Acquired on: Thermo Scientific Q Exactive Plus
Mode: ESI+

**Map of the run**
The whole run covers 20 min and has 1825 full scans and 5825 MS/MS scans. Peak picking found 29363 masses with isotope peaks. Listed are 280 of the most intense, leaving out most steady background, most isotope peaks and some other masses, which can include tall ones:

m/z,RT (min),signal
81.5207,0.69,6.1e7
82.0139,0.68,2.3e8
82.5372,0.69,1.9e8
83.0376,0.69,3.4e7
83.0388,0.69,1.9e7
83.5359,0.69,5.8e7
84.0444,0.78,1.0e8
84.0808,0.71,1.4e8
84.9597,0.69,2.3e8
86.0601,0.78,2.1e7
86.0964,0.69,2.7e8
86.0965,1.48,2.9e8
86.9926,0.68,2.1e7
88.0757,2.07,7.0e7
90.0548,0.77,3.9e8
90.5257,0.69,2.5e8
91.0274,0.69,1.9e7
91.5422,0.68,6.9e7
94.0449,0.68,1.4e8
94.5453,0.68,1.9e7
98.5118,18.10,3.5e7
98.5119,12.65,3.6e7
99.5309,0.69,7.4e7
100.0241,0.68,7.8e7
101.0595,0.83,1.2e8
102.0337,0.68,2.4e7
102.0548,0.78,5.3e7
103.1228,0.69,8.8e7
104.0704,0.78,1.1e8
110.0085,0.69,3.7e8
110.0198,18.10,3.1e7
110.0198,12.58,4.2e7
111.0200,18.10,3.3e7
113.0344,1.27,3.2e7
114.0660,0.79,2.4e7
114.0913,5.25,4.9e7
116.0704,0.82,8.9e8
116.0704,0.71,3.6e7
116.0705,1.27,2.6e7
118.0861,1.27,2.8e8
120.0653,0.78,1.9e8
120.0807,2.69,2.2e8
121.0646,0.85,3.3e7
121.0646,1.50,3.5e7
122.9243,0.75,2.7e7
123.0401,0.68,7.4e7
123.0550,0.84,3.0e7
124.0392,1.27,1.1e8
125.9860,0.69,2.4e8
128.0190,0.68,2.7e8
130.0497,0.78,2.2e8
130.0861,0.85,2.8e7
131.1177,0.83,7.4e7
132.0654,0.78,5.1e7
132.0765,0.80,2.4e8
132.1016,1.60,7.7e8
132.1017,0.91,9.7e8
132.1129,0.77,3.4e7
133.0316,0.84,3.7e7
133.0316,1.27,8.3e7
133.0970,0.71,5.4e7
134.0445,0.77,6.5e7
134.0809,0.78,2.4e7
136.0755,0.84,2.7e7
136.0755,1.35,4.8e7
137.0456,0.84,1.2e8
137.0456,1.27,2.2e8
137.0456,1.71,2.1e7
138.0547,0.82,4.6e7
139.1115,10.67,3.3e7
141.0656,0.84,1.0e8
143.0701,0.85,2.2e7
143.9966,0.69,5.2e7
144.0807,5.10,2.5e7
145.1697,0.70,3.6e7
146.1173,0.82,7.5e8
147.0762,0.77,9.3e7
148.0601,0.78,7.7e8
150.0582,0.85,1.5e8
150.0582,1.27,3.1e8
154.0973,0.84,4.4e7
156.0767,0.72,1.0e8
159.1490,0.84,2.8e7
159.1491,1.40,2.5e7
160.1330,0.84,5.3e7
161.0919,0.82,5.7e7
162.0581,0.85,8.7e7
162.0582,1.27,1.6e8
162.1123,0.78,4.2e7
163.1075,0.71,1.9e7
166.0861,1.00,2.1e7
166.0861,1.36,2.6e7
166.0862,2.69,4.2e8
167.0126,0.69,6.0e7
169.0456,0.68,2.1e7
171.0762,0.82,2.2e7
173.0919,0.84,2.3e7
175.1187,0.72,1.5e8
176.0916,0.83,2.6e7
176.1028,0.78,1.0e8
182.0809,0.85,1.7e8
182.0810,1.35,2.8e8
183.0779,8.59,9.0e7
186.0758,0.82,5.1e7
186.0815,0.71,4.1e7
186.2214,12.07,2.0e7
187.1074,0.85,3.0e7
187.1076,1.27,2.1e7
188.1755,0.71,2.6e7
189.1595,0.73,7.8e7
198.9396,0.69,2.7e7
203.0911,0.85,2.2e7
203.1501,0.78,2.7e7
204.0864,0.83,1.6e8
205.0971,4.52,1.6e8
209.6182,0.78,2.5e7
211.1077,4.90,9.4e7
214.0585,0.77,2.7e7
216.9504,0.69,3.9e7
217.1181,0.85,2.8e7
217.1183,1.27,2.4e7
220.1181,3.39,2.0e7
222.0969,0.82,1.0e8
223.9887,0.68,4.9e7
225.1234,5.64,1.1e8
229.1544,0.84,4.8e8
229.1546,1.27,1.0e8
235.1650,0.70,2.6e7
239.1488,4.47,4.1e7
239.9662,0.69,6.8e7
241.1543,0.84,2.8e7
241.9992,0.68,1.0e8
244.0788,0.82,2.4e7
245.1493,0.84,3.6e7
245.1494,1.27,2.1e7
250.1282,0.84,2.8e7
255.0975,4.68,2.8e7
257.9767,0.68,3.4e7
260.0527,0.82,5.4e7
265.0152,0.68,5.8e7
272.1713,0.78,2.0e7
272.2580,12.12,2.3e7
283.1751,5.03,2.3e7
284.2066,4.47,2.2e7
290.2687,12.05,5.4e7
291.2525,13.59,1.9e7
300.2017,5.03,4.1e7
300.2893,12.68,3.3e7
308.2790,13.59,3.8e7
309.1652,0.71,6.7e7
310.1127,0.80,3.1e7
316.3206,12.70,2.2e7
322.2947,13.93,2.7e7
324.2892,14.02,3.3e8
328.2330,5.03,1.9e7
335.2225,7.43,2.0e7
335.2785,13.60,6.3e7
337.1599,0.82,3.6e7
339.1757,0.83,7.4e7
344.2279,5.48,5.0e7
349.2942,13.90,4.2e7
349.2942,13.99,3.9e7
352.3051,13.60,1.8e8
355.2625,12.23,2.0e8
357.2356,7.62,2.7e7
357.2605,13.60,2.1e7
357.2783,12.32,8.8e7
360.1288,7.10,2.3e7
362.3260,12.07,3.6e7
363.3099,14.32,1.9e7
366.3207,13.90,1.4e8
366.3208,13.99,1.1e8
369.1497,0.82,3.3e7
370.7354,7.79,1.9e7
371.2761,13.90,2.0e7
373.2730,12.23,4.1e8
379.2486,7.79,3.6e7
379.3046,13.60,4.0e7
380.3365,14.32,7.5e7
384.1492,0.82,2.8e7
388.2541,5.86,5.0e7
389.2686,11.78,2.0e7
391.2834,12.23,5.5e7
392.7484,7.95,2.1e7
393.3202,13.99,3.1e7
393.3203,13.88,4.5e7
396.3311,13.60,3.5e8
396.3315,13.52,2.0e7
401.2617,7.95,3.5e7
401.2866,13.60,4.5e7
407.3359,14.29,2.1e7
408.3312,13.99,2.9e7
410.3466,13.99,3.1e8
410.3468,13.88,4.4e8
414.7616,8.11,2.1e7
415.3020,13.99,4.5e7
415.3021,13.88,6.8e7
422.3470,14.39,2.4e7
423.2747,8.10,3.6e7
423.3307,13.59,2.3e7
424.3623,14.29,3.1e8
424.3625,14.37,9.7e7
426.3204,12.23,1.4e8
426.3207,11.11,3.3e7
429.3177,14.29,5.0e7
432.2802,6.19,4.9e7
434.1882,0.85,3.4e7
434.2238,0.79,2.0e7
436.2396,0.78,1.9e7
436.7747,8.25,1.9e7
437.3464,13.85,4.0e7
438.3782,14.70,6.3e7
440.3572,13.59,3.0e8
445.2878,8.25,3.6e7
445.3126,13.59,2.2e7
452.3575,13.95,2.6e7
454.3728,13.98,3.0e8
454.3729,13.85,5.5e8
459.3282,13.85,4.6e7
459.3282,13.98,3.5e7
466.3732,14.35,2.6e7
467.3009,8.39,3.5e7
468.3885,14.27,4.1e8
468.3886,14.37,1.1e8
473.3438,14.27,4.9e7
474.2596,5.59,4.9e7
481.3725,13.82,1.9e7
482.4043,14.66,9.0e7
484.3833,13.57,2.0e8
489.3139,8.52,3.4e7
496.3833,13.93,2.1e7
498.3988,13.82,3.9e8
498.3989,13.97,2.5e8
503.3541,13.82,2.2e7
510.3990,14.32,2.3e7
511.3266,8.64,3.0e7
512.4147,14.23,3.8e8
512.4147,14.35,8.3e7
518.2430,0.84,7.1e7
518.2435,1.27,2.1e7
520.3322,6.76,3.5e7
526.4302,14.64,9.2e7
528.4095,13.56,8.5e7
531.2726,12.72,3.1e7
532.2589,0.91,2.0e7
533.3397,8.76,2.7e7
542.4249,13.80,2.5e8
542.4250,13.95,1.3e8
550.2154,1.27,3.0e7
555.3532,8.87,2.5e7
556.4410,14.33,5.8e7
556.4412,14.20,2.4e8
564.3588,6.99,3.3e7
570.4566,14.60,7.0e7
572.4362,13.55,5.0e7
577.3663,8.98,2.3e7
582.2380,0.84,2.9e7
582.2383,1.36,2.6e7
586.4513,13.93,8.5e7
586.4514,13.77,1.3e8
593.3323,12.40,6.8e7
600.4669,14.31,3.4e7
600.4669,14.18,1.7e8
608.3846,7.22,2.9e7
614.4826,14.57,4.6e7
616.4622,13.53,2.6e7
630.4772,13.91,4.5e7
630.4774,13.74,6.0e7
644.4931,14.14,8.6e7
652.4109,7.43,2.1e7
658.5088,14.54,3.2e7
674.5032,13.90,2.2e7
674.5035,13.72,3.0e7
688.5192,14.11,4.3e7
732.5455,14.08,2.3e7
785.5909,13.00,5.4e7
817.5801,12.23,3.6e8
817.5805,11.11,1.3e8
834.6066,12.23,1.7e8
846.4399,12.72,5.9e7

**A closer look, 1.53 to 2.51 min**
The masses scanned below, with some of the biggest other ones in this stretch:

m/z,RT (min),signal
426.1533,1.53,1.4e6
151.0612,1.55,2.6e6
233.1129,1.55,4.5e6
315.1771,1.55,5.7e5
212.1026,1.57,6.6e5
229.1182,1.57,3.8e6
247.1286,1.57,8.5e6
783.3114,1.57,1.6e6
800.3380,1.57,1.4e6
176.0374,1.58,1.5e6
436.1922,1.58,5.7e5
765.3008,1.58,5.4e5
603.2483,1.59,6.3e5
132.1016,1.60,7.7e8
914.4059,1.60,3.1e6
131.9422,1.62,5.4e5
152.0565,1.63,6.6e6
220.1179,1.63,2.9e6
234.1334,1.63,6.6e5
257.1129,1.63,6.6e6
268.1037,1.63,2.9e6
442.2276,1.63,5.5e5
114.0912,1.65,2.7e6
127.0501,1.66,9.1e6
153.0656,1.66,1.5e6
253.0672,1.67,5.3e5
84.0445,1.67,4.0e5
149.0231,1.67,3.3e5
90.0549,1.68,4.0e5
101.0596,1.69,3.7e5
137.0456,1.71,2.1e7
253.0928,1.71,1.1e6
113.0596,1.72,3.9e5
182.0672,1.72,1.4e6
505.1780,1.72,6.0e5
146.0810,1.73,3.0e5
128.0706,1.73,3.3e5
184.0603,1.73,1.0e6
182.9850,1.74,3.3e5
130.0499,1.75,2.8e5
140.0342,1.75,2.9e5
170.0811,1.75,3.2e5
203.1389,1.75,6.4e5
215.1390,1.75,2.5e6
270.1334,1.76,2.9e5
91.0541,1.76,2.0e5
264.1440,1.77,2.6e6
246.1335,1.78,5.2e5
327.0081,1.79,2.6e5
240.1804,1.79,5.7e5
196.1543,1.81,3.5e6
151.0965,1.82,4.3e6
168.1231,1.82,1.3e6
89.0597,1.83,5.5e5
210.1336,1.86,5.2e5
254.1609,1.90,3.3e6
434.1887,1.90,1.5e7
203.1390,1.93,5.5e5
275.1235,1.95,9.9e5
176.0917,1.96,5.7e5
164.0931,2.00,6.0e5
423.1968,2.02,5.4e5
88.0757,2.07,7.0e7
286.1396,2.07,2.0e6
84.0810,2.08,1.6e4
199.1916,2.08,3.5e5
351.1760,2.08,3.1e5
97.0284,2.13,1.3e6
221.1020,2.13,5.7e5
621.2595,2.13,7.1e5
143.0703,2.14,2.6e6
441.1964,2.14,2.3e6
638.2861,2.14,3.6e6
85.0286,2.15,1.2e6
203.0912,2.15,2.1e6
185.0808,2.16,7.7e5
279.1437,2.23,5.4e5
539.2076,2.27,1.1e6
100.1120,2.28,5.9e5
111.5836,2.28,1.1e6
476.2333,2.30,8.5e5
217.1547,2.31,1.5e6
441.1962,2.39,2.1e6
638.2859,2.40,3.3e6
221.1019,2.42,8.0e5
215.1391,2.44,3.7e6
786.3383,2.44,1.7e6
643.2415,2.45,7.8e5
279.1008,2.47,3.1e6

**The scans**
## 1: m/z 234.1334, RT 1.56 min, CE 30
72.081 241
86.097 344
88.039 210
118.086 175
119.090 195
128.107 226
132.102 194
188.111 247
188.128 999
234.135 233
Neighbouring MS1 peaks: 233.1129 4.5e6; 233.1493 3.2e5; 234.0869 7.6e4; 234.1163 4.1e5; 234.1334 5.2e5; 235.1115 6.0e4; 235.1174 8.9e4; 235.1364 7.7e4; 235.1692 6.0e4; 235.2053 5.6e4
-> Composition C10H20NO5+; not identified further. Class: Carboxylic acids and derivatives.
Fragment ions: 72.081 C4H10N+ (C6H10O5 lost) | 86.097 C5H12N+ (C5H8O5 lost) | 88.039 C3H6NO2+ (C7H14O3 lost) | 118.086 C5H12NO2+ (C5H8O3 lost) | 128.107 C7H14NO+ (C3H6O4 lost) | 132.102 C6H14NO2+ (C4H6O3 lost) | 188.128 C9H18NO3+ (CH2O2 lost) | 234.135 precursor

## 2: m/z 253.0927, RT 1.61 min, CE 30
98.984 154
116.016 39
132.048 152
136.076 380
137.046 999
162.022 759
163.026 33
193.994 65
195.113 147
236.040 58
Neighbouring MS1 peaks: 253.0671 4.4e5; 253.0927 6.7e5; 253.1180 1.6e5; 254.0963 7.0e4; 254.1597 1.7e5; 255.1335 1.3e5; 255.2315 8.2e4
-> Likely formula C10H12N4O4 ([M+H]+, ion C10H13N4O4+).
Fragment ions: 136.076 C8H10NO+ (C2H3N3O3 lost) | 137.046 C5H5N4O+ (C5H8O3 lost)

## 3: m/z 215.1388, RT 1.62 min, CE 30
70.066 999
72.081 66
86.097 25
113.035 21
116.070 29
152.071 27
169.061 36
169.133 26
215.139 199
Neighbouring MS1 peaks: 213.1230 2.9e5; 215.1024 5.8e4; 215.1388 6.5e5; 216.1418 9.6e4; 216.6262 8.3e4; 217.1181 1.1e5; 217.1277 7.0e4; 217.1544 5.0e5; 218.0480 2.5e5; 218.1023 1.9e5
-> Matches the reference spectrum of H-Pro-Val-OH. Formula C10H18N2O3, ion [M+H]+, structure CC(C)C(NC(=O)C1CCCN1)C(=O)O.
Fragment ions: 70.066 C4H8N+ pyrrolinium (proline/pyrrolidine immonium) | 72.081 C4H10N+ valine immonium | 86.097 C5H12N+ (C5H7NO3 lost) | 116.070 C5H10NO2+ (C5H9NO lost) | 169.133 C9H17N2O+ (CH2O2 lost) | 215.139 precursor

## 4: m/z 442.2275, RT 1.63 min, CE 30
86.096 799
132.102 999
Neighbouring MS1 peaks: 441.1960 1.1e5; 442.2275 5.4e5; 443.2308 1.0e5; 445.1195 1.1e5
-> Small ions: 132.102 C6H14NO2+, 86.096 C5H12N+. Ranked ion formulas (unconfirmed): C18H36NO11+ 0.83.

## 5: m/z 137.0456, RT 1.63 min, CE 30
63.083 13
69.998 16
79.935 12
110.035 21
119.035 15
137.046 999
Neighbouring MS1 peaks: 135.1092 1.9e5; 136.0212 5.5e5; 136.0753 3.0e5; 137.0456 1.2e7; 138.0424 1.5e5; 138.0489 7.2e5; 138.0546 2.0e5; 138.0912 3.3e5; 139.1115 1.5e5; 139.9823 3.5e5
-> Composition C5H5N4O+; not identified further. May be an in-source fragment.

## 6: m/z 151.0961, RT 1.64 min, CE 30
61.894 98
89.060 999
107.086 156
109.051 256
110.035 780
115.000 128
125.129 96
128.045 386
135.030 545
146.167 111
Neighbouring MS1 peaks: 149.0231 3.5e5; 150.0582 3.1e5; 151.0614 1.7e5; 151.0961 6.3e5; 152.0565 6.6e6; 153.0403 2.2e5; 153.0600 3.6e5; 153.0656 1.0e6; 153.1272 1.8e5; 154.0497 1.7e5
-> [M+H]+ of C6H14O4, probably Triethylene glycol, OCCOCCOCCO.

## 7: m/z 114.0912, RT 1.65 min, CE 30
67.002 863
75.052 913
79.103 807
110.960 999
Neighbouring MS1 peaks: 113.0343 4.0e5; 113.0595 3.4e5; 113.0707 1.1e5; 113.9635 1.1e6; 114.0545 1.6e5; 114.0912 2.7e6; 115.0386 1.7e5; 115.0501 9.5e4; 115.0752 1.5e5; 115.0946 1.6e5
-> Composition C6H12NO+; not identified further. Much of the strong signal is not assigned to this ion.

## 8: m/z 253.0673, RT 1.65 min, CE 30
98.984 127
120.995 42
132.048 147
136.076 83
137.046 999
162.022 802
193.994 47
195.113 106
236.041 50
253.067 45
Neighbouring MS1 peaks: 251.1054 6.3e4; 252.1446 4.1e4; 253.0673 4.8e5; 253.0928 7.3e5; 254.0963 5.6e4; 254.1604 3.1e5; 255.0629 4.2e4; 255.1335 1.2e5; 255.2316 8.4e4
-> Ranked ion formulas (unconfirmed): C8H17N2O3S2+ 0.90. Top candidate: [M+H]+ of C8H16N2O3S2. If C8H17N2O3S2+: assigned product ions: 236.041 C8H14NO3S2+, 193.994 C5H8NO3S2+, 162.022 C5H8NO3S+, 137.046 C5H13S2+, 136.076 C8H10NO+, 132.048 C5H10NOS+, 120.995 C3H5O3S+. The spectrum may be mixed.

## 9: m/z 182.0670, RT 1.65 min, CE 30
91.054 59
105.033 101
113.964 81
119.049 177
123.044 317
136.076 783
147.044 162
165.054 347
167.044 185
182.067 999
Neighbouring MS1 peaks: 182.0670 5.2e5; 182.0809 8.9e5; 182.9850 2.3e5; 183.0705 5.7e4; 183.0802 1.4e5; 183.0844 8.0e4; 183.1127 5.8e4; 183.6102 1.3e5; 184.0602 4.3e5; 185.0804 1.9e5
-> Best ion formula, uncertain: C6H8N5O2+. This scan alone may not settle the call. The spectrum may be mixed.

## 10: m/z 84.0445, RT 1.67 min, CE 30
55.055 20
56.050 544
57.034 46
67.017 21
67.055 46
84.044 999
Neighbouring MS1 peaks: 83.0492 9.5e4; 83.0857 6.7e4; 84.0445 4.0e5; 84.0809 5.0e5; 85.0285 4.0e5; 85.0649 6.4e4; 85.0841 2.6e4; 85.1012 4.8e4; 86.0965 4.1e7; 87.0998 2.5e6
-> Likely formula C4H5NO ([M+H]+, ion C4H6NO+). This scan alone may not settle the call. The spectrum may be mixed.
Fragment ions: 56.050 C3H6N+ (CO lost) | 57.034 C3H5O+ (HCN lost) | 84.044 precursor

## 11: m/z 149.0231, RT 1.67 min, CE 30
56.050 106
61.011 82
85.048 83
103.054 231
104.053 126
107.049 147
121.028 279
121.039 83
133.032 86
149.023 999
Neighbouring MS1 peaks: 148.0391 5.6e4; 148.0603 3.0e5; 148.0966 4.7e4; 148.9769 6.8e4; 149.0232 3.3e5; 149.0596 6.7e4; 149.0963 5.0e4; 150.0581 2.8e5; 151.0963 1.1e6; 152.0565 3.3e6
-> Composition C8H5O3+; not identified further.

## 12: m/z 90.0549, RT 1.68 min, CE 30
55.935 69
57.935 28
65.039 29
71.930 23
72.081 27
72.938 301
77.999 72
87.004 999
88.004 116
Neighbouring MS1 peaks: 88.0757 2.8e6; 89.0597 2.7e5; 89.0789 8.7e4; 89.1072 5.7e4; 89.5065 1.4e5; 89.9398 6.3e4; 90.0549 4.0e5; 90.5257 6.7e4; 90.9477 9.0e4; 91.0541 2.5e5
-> Composition C3H8NO2+; not identified further. Much of the strong signal is not assigned to this ion.

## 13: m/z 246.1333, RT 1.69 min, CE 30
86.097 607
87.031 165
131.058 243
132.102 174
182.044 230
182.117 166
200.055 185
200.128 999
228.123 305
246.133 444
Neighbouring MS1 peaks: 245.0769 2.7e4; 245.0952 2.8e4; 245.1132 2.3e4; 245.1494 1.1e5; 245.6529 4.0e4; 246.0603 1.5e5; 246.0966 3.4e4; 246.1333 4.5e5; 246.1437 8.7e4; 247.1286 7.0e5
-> Likely formula C11H19NO5 ([M+H]+, ion C11H20NO5+).
Fragment ions: 86.097 C5H12N+ (C6H8O5 lost) | 132.102 C6H14NO2+ (C5H6O3 lost) | 182.117 C10H16NO2+ (CH2O2 + H2O lost) | 200.128 C10H18NO3+ (CH2O2 lost) | 228.123 C11H18NO4+ (H2O lost) | 246.133 precursor

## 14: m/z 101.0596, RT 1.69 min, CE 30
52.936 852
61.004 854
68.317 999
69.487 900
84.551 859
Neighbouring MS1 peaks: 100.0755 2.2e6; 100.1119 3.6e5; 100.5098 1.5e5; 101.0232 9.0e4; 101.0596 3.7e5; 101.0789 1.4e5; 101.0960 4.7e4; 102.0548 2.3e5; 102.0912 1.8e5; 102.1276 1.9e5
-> Best ion formula, uncertain: C5H9O2+. This scan alone may not settle the call. Much of the strong signal is not assigned to this ion. The spectrum may be mixed.

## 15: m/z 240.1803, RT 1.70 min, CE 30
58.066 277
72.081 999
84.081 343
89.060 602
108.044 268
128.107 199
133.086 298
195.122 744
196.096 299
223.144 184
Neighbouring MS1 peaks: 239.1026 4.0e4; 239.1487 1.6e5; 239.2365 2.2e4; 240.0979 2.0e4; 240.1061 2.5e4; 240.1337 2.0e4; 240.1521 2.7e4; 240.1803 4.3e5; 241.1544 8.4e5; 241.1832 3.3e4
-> Composition C10H26NO5+; not identified further. This scan alone may not settle the call.
Fragment ions: 89.060 C4H9O2+ | 195.122 C8H19O5+ (C2H7N lost)

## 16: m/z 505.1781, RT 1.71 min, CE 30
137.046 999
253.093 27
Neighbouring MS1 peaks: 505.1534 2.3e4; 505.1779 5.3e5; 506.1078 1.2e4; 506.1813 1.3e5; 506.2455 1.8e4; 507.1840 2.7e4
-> Comes out with scan 2, and the two masses fit one molecule, C10H12N4O4, as [M+H]+ there and [2M+H]+ here. That would make the ion C20H25N8O8+.
Fragment ions: 137.046 C5H5N4O+

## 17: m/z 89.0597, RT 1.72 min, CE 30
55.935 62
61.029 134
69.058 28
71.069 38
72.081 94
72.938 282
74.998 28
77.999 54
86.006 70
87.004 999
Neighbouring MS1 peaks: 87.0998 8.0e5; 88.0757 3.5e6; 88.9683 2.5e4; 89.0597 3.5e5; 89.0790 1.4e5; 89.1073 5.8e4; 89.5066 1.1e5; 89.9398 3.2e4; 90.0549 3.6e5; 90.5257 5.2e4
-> Elutes with scan 15, whose fragments include this mass, so it may be a piece broken off in the ion source. Without that clue: Composition C4H9O2+; not identified further. This scan alone may not settle the call. Much of the strong signal is not assigned to this ion. The spectrum may be mixed.

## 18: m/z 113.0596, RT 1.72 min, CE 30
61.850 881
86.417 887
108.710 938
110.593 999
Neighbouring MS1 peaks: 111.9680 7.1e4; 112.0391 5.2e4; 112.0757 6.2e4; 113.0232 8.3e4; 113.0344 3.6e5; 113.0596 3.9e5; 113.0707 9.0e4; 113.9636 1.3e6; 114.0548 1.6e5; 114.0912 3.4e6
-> Best ion formula, uncertain: C6H9O2+. This scan alone may not settle the call. Much of the strong signal is not assigned to this ion. The spectrum may be mixed.

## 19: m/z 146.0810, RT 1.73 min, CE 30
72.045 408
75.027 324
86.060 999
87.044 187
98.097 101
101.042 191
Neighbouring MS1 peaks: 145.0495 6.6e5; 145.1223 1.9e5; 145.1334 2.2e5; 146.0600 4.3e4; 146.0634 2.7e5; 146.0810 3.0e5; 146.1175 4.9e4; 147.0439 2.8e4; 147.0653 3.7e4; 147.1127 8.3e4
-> Likely formula C6H11NO3 ([M+H]+, ion C6H12NO3+).
Fragment ions: 72.045 C3H6NO+ (C3H6O2 lost) | 86.060 C4H8NO+ (C2H4O2 lost) | 87.044 C4H7O2+ (C2H5NO lost)
Structure candidates for C6H11NO3 [M+H]+, most likely first: 0.47 4-acetamidobutanoate, CC(=O)NCCCC(=O)O | 0.04 Methyl aminolevulinate, COC(=O)CCC(=O)CN | 0.49 none of these

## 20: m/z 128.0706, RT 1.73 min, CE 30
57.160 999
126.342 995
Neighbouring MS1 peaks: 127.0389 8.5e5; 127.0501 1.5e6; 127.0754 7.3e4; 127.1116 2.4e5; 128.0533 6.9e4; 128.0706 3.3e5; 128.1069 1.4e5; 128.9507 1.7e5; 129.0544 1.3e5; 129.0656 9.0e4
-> Best ion formula, uncertain: C6H10NO2+. This scan alone may not settle the call. Much of the strong signal is not assigned to this ion. The spectrum may be mixed.

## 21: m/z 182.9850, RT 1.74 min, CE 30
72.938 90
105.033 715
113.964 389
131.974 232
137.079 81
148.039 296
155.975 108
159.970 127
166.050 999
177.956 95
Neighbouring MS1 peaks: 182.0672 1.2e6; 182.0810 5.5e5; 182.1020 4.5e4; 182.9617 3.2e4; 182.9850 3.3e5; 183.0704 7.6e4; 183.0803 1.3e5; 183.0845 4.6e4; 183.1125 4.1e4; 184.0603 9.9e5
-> Reads as inorganic or metal-containing ion. This scan alone may not settle the call. The spectrum may be mixed.

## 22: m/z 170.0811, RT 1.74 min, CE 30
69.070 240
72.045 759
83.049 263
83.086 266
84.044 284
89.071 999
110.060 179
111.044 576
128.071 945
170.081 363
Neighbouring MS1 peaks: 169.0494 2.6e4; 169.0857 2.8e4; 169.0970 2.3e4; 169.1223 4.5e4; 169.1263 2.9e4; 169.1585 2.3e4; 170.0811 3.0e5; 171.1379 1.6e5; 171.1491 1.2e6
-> Composition C8H12NO3+; not identified further.
Fragment ions: 69.070 C5H9+ (C3H3NO3 lost) | 72.045 C3H6NO+ (C5H6O2 lost) | 83.049 C5H7O+ (C3H5NO2 lost) | 83.086 C6H11+ (C2HNO3 lost) | 84.044 C4H6NO+ (C4H6O2 lost) | 110.060 C6H8NO+ (C2H4O2 lost) | 111.044 C6H7O2+ (C2H5NO lost) | 128.071 C6H10NO2+ (C2H2O lost) | 170.081 precursor

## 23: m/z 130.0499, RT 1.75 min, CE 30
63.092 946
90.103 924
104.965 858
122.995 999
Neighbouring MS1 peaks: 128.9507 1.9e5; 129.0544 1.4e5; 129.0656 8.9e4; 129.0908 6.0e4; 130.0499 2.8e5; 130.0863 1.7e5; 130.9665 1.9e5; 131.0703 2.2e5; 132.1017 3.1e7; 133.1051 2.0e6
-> Best ion formula, uncertain: C5H8NO3+. Much of the strong signal is not assigned to this ion. The spectrum may be mixed.

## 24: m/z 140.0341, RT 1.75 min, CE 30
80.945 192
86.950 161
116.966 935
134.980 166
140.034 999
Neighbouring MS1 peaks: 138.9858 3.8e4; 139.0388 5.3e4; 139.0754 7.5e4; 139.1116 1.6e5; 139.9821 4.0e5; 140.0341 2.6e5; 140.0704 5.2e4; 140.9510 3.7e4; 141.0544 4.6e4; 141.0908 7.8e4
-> Best ion formula, uncertain: C6H6NO3+. The spectrum may be mixed.

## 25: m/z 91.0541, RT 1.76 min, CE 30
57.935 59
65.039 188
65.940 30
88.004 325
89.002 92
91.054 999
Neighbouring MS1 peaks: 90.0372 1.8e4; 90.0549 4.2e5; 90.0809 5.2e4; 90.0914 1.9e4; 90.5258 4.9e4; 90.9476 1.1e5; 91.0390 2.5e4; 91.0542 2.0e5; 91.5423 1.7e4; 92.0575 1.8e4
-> Best ion formula, uncertain: C7H7+. This scan alone may not settle the call. The spectrum may be mixed.

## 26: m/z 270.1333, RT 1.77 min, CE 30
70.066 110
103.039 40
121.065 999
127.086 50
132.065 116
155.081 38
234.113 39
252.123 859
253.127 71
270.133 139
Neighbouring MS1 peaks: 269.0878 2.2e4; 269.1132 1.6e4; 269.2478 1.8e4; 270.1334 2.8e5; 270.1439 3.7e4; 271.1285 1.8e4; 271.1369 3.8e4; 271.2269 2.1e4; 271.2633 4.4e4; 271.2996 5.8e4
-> Likely formula C13H19NO5 ([M+H]+, ion C13H20NO5+).
Fragment ions: 70.066 C4H8N+ | 121.065 C8H9O+ (C5H11NO4 lost) | 132.065 C5H10NO3+ (C8H10O2 lost) | 252.123 C13H18NO4+ (H2O lost) | 270.133 precursor

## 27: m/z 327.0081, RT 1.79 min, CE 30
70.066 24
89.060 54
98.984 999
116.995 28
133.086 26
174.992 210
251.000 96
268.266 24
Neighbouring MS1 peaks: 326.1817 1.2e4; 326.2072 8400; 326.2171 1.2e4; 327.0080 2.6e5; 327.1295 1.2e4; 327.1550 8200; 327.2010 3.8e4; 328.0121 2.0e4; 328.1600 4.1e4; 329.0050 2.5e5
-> Best ion formula, uncertain: C9H19Cl3O4P+.
Structure candidates for C9H18Cl3O4P [M+H]+, most likely first: 0.19 Tris(2-chloropropyl) phosphate, CC(Cl)COP(=O)(OCC(C)Cl)OCC(C)Cl | 0.17 Tris(1-chloro-2-propyl)phosphate, CC(CCl)OP(=O)(OC(C)CCl)OC(C)CCl | 0.06 bis(1-chloropropan-2-yl) 2-chloropropyl phosphate, CC(Cl)COP(=O)(OC(C)CCl)OC(C)CCl | 0.04 1-chloropropan-2-yl bis(2-chloropropyl) phosphate, CC(Cl)COP(=O)(OCC(C)Cl)OC(C)CCl | 0.04 Tris(3-chloropropyl) phosphate, O=P(OCCCCl)(OCCCCl)OCCCCl | 0.50 none of these

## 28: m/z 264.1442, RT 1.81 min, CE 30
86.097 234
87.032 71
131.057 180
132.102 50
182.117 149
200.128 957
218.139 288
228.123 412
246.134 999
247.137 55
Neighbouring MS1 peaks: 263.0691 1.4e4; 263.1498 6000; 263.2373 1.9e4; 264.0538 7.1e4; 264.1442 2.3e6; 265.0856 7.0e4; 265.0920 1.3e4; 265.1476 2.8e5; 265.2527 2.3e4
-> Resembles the [M+H]+ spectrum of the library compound (CC(C)CC(NC(C=O)C(O)C(O)C(O)CO)C(=O)O, m/z 294.1547); the precursor differs by -CH2O. Ion C11H22NO6+, neutral C11H21NO6. Treat the relationship as a lead only.
Fragment ions: 86.097 C5H12N+ (C6H10O6 lost) | 132.102 C6H14NO2+ (C5H8O4 lost) | 182.117 C10H16NO2+ | 200.128 C10H18NO3+ (CH2O2 + H2O lost) | 218.139 C10H20NO4+ (CH2O2 lost) | 228.123 C11H18NO4+ (2 H2O lost) | 246.134 C11H20NO5+ (H2O lost)

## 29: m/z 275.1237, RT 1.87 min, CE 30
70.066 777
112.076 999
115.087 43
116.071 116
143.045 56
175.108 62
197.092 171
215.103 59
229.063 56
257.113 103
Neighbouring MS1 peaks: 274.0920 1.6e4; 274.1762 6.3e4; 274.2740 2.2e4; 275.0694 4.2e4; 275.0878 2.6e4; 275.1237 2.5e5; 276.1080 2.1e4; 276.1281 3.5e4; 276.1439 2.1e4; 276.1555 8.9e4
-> Likely formula C11H18N2O6 ([M+H]+, ion C11H19N2O6+).
Fragment ions: 70.066 C4H8N+ | 112.076 C6H10NO+ (C5H9NO5 lost) | 115.087 C5H11N2O+ (C6H8O5 lost) | 116.071 C5H10NO2+ (C6H9NO4 lost) | 143.045 C5H7N2O3+ (C6H12O3 lost) | 175.108 C7H15N2O3+ (C4H4O3 lost) | 197.092 C9H13N2O3+ (C2H6O3 lost) | 215.103 C9H15N2O4+ (C2H4O2 lost) | 257.113 C11H17N2O5+ (H2O lost)
Structure candidates for C11H18N2O6 [M+H]+, most likely first: 0.19 CC(=O)NCCCC(NC(=O)CCC(=O)O)C(=O)O (in silico) | 0.05 CC(=O)NC(CCCNC(=O)CCC(=O)O)C(=O)O (in silico) | 0.76 none of these

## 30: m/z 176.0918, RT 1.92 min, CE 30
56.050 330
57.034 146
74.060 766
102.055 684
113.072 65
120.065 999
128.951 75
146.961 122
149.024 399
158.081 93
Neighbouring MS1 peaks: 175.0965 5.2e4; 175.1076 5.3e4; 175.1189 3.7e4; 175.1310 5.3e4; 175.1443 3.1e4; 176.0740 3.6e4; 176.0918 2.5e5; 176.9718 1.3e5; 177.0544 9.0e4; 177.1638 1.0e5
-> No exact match. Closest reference: 2 -(Butylamido)-4-hydroxybutanoic acid, CCCC(=O)NC(CCO)C(=O)O ([M+H]+ 190.1074), shifted by -14.0157 (-CH2). So [M+H]+ of C7H13NO4. Suggests one CH2 fewer (demethylated form or lower homolog). The scaffold is a hypothesis.
Fragment ions: 56.050 C3H6N+ (C4H8O4 lost) | 57.034 C3H5O+ (C4H9NO3 lost) | 74.060 C3H8NO+ (C4H6O3 lost) | 102.055 C4H8NO2+ (C3H6O2 lost) | 120.065 C4H10NO3+ (C3H4O lost) | 158.081 C7H12NO3+ (H2O lost)

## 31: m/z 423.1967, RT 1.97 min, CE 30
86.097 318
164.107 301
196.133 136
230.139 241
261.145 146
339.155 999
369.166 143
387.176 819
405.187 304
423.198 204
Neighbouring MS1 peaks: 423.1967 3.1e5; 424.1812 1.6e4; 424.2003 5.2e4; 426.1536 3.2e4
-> Likely formula C17H30N2O10 ([M+H]+, ion C17H31N2O10+). Class: Carboxylic acids and derivatives.
Fragment ions: 86.097 C5H12N+ | 164.107 C10H14NO+ | 196.133 C11H18NO2+ | 230.139 C11H20NO4+ (C6H11NO6 lost) | 261.145 C11H21N2O5+ (C6H10O5 lost) | 339.155 C16H23N2O6+ | 369.166 C17H25N2O7+ (3 H2O lost) | 387.176 C17H27N2O8+ (2 H2O lost) | 405.187 C17H29N2O9+ (H2O lost) | 423.198 precursor
Structure candidates for C17H30N2O10 [M+H]+, most likely first: 0.14 CC(C)CC(NCC(=O)C(O)C(O)C(O)CO)C(=O)NC(CCC(=O)O)C(=O)O (in silico) | 0.05 N-Fructosyl isoleucylglutamate, CCC(C)C(NCC1(O)OCC(O)C(O)C1O)C(=O)NC(CCC(=O)O)C(=O)O | 0.03 CCC(C)C(NCC(=O)C(O)C(O)C(O)CO)C(=O)NC(CCC(=O)O)C(=O)O (in silico) | 0.78 none of these

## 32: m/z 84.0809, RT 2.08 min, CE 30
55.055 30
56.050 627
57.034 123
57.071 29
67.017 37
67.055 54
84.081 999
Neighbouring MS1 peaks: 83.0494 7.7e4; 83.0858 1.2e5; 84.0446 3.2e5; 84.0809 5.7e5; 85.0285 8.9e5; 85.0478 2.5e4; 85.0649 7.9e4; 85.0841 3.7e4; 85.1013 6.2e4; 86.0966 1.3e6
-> Likely formula C5H9N ([M+H]+, ion C5H10N+).
Fragment ions: 55.055 C4H7+ (CH3N lost) | 56.050 C3H6N+ (C2H4 lost) | 57.071 C4H9+ (HCN lost) | 67.055 C5H7+ (NH3 lost) | 84.081 precursor
Structure candidates for C5H9N [M+H]+, most likely first: 0.24 Pentanenitrile, CCCCC#N | 0.04 2-methyl-3-methylideneazetidine, C=C1CNC1C | 0.72 none of these

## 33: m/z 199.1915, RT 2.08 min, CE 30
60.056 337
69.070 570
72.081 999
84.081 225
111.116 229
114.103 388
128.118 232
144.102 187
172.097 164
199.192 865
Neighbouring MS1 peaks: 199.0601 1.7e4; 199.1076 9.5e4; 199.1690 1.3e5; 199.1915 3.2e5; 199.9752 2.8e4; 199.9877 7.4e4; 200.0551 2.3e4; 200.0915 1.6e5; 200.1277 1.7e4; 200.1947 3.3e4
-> Likely formula C10H22N4 ([M+H]+, ion C10H23N4+). Class: Organonitrogen compounds.
Fragment ions: 69.070 C5H9+ (C5H14N4 lost) | 72.081 C4H10N+ (C6H13N3 lost) | 84.081 C5H10N+ (C5H13N3 lost) | 111.116 C8H15+ (C2H8N4 lost) | 114.103 C5H12N3+ (C5H11N lost) | 128.118 C6H14N3+ (C4H9N lost) | 199.192 precursor
Structure candidates for C10H22N4 [M+H]+, most likely first: 0.53 1-(4-aminobutyl)-2-(3-methylbut-2-enyl)guanidine, CC(C)=CCNC(=N)NCCCCN | 0.04 C=CC(C)(C)NC(=N)NCCCCN (in silico) | 0.43 none of these

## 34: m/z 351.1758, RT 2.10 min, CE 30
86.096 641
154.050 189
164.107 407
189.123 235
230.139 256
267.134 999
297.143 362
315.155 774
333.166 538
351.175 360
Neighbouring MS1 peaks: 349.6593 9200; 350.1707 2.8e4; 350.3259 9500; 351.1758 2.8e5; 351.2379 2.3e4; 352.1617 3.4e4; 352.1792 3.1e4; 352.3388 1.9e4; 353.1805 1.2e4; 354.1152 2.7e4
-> Likely formula C14H26N2O8 ([M+H]+, ion C14H27N2O8+). Class: Carboxylic acids and derivatives.
Fragment ions: 86.096 C5H12N+ | 154.050 C7H8NO3+ | 164.107 C10H14NO+ | 189.123 C8H17N2O3+ (C6H10O5 lost) | 230.139 C11H20NO4+ (C3H7NO4 lost) | 267.134 C13H19N2O4+ | 297.143 C14H21N2O5+ (3 H2O lost) | 315.155 C14H23N2O6+ (2 H2O lost) | 333.166 C14H25N2O7+ (H2O lost) | 351.175 precursor
Structure candidates for C14H26N2O8 [M+H]+, most likely first: 0.10 CC(C)CC(NCC(=O)C(O)C(O)C(O)CO)C(=O)NCC(=O)O (in silico) | 0.03 CC(C)CC(NC(C=O)C(O)C(O)C(O)CO)C(=O)NCC(=O)O (in silico) | 0.87 none of these

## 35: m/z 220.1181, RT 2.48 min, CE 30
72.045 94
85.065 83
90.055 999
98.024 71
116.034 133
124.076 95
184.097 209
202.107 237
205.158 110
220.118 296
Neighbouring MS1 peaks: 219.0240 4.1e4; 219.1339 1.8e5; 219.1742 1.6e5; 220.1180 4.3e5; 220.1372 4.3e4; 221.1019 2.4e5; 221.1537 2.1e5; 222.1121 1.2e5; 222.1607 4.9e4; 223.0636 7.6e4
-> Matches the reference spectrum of pantothenic acid. Formula C9H17NO5, ion [M+H]+, structure CC(C)(CO)C(O)C(=O)NCCC(=O)O.
Fragment ions: 72.045 C3H6NO+ (C6H12O4 lost) | 85.065 C5H9O+ (C4H9NO4 lost) | 90.055 C3H8NO2+ (C6H10O3 lost) | 98.024 C4H4NO2+ | 116.034 C4H6NO3+ (C5H12O2 lost) | 124.076 C7H10NO+ | 184.097 C9H14NO3+ (2 H2O lost) | 202.107 C9H16NO4+ (H2O lost) | 220.118 precursor

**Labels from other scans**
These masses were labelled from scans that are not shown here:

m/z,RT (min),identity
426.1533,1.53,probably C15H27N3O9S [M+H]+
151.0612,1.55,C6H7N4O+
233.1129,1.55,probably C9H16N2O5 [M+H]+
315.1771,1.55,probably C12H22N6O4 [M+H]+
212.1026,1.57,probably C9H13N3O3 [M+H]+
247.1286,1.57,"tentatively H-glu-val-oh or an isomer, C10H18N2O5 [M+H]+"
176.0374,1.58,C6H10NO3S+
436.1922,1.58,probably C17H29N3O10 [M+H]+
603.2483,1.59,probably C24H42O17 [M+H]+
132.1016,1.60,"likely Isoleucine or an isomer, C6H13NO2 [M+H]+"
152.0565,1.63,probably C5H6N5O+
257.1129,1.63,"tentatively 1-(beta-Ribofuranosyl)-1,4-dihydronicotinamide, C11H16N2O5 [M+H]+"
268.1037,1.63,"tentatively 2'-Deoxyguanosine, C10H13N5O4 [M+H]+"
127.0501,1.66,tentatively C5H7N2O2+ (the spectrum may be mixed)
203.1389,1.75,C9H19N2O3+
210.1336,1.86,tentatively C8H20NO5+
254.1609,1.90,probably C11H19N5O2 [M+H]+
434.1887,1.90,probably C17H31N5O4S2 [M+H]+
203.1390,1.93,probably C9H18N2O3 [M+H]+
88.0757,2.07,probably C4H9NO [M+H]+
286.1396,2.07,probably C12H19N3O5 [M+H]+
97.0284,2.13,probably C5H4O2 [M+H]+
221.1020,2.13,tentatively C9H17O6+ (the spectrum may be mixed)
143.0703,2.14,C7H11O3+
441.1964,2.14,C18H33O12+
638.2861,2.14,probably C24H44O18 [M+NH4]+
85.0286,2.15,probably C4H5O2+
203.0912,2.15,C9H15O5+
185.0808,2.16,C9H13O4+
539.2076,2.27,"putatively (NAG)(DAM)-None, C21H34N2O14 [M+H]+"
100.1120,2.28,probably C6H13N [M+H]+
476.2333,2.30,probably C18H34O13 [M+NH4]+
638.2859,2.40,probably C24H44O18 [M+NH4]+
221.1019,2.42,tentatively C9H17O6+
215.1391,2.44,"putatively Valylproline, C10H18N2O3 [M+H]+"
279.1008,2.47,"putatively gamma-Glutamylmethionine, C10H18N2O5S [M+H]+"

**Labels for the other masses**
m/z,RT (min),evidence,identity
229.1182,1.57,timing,probably [M+H-H2O]+ of the molecule that gives 247.1286 (tentatively H-glu-val-oh or an isomer)
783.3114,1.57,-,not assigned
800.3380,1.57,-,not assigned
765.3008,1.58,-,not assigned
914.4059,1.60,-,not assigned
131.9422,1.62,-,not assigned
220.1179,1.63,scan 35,"putatively pantothenic acid, C9H17NO5 [M+H]+"
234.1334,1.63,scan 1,C10H20NO5+
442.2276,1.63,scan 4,not assigned
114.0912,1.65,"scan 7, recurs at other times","probably C6H12NO+ (the spectrum may be mixed) (perhaps background, or a peak's tail)"
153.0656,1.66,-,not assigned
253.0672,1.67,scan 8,not assigned
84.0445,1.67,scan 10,probably C4H5NO [M+H]+ (the spectrum may be mixed)
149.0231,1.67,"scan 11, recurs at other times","probably C8H5O3+ (perhaps background, or a peak's tail)"
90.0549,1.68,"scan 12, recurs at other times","probably C3H8NO2+ (the spectrum may be mixed) (perhaps background, or a peak's tail)"
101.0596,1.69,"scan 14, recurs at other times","tentatively C5H9O2+ (the spectrum may be mixed) (perhaps background, or a peak's tail)"
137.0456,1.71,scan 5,probably C5H5N4O+
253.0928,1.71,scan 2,probably C10H12N4O4 [M+H]+
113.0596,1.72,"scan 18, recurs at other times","tentatively C6H9O2+ (the spectrum may be mixed) (perhaps background, or a peak's tail)"
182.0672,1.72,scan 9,tentatively C6H8N5O2+ (the spectrum may be mixed)
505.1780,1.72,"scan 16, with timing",probably [2M+H]+ of the molecule that gives 253.0928 (C10H12N4O4)
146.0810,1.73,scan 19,probably C6H11NO3 [M+H]+
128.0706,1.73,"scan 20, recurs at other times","tentatively C6H10NO2+ (the spectrum may be mixed) (perhaps background, or a peak's tail)"
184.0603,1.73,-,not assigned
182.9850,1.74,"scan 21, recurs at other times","probably an inorganic or metal-containing ion (perhaps background, or a peak's tail)"
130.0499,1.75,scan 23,tentatively C5H8NO3+ (the spectrum may be mixed)
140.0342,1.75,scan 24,tentatively C6H6NO3+ (the spectrum may be mixed)
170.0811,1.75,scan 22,C8H12NO3+
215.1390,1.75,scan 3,"putatively H-Pro-Val-OH, C10H18N2O3 [M+H]+"
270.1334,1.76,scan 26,probably C13H19NO5 [M+H]+
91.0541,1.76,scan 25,tentatively C7H7+ (the spectrum may be mixed)
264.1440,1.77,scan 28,probably C11H21NO6 [M+H]+
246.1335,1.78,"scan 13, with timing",probably [M+H-H2O]+ of the molecule that gives 264.1440 (C11H21NO6)
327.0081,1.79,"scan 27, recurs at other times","tentatively C9H19Cl3O4P+ (perhaps background, or a peak's tail)"
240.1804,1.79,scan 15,probably C10H26NO5+
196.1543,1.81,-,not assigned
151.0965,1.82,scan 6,"likely Triethylene glycol, C6H14O4 [M+H]+, usually a lab contaminant"
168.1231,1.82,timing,"probably [M+NH4]+ of the molecule that gives 151.0965 (likely Triethylene glycol), usually a lab contaminant"
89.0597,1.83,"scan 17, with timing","C4H9O2+, probably an in-source fragment of the molecule that gives 240.1804 (C10H26NO5+)"
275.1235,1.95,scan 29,probably C11H18N2O6 [M+H]+
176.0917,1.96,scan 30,probably C7H13NO4 [M+H]+
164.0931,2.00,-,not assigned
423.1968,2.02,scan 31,probably C17H30N2O10 [M+H]+
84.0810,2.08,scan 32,probably C5H9N [M+H]+
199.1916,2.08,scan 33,probably C10H22N4 [M+H]+
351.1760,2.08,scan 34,probably C14H26N2O8 [M+H]+
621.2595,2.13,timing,probably [M+H]+ of the molecule that gives 638.2861 (C24H44O18)
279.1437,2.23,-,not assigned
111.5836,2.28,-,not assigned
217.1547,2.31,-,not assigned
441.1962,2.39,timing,probably [M+H-H2O]+ of the molecule that gives 476.2333 (C18H34O13)
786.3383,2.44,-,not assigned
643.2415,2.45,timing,probably [M+Na]+ of the molecule that gives 638.2859 (C24H44O18)

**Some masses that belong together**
- At 1.57 min, 2 masses probably come from one molecule, tentatively H-glu-val-oh or an isomer (C10H18N2O5): 247.1286 [M+H]+ and 229.1182 [M+H-H2O]+.
- At 1.71 min, 2 masses probably come from one molecule, C10H12N4O4: 253.0928 [M+H]+ and 505.1780 [2M+H]+.
- At 1.77 min, 2 masses probably come from one molecule, C11H21NO6: 264.1440 [M+H]+ and 246.1335 [M+H-H2O]+.
- At 1.82 min, 2 masses probably come from one molecule, likely Triethylene glycol (C6H14O4), usually a lab contaminant: 151.0965 [M+H]+ and 168.1231 [M+NH4]+.
- At 2.14 min, 2 masses probably come from one molecule, C24H44O18: 638.2861 [M+NH4]+ and 621.2595 [M+H]+.
- At 2.30 min, 2 masses probably come from one molecule, C18H34O13: 476.2333 [M+NH4]+ and 441.1962 [M+H-H2O]+.
- At 2.40 min, 2 masses probably come from one molecule, C24H44O18: 638.2859 [M+NH4]+ and 643.2415 [M+Na]+.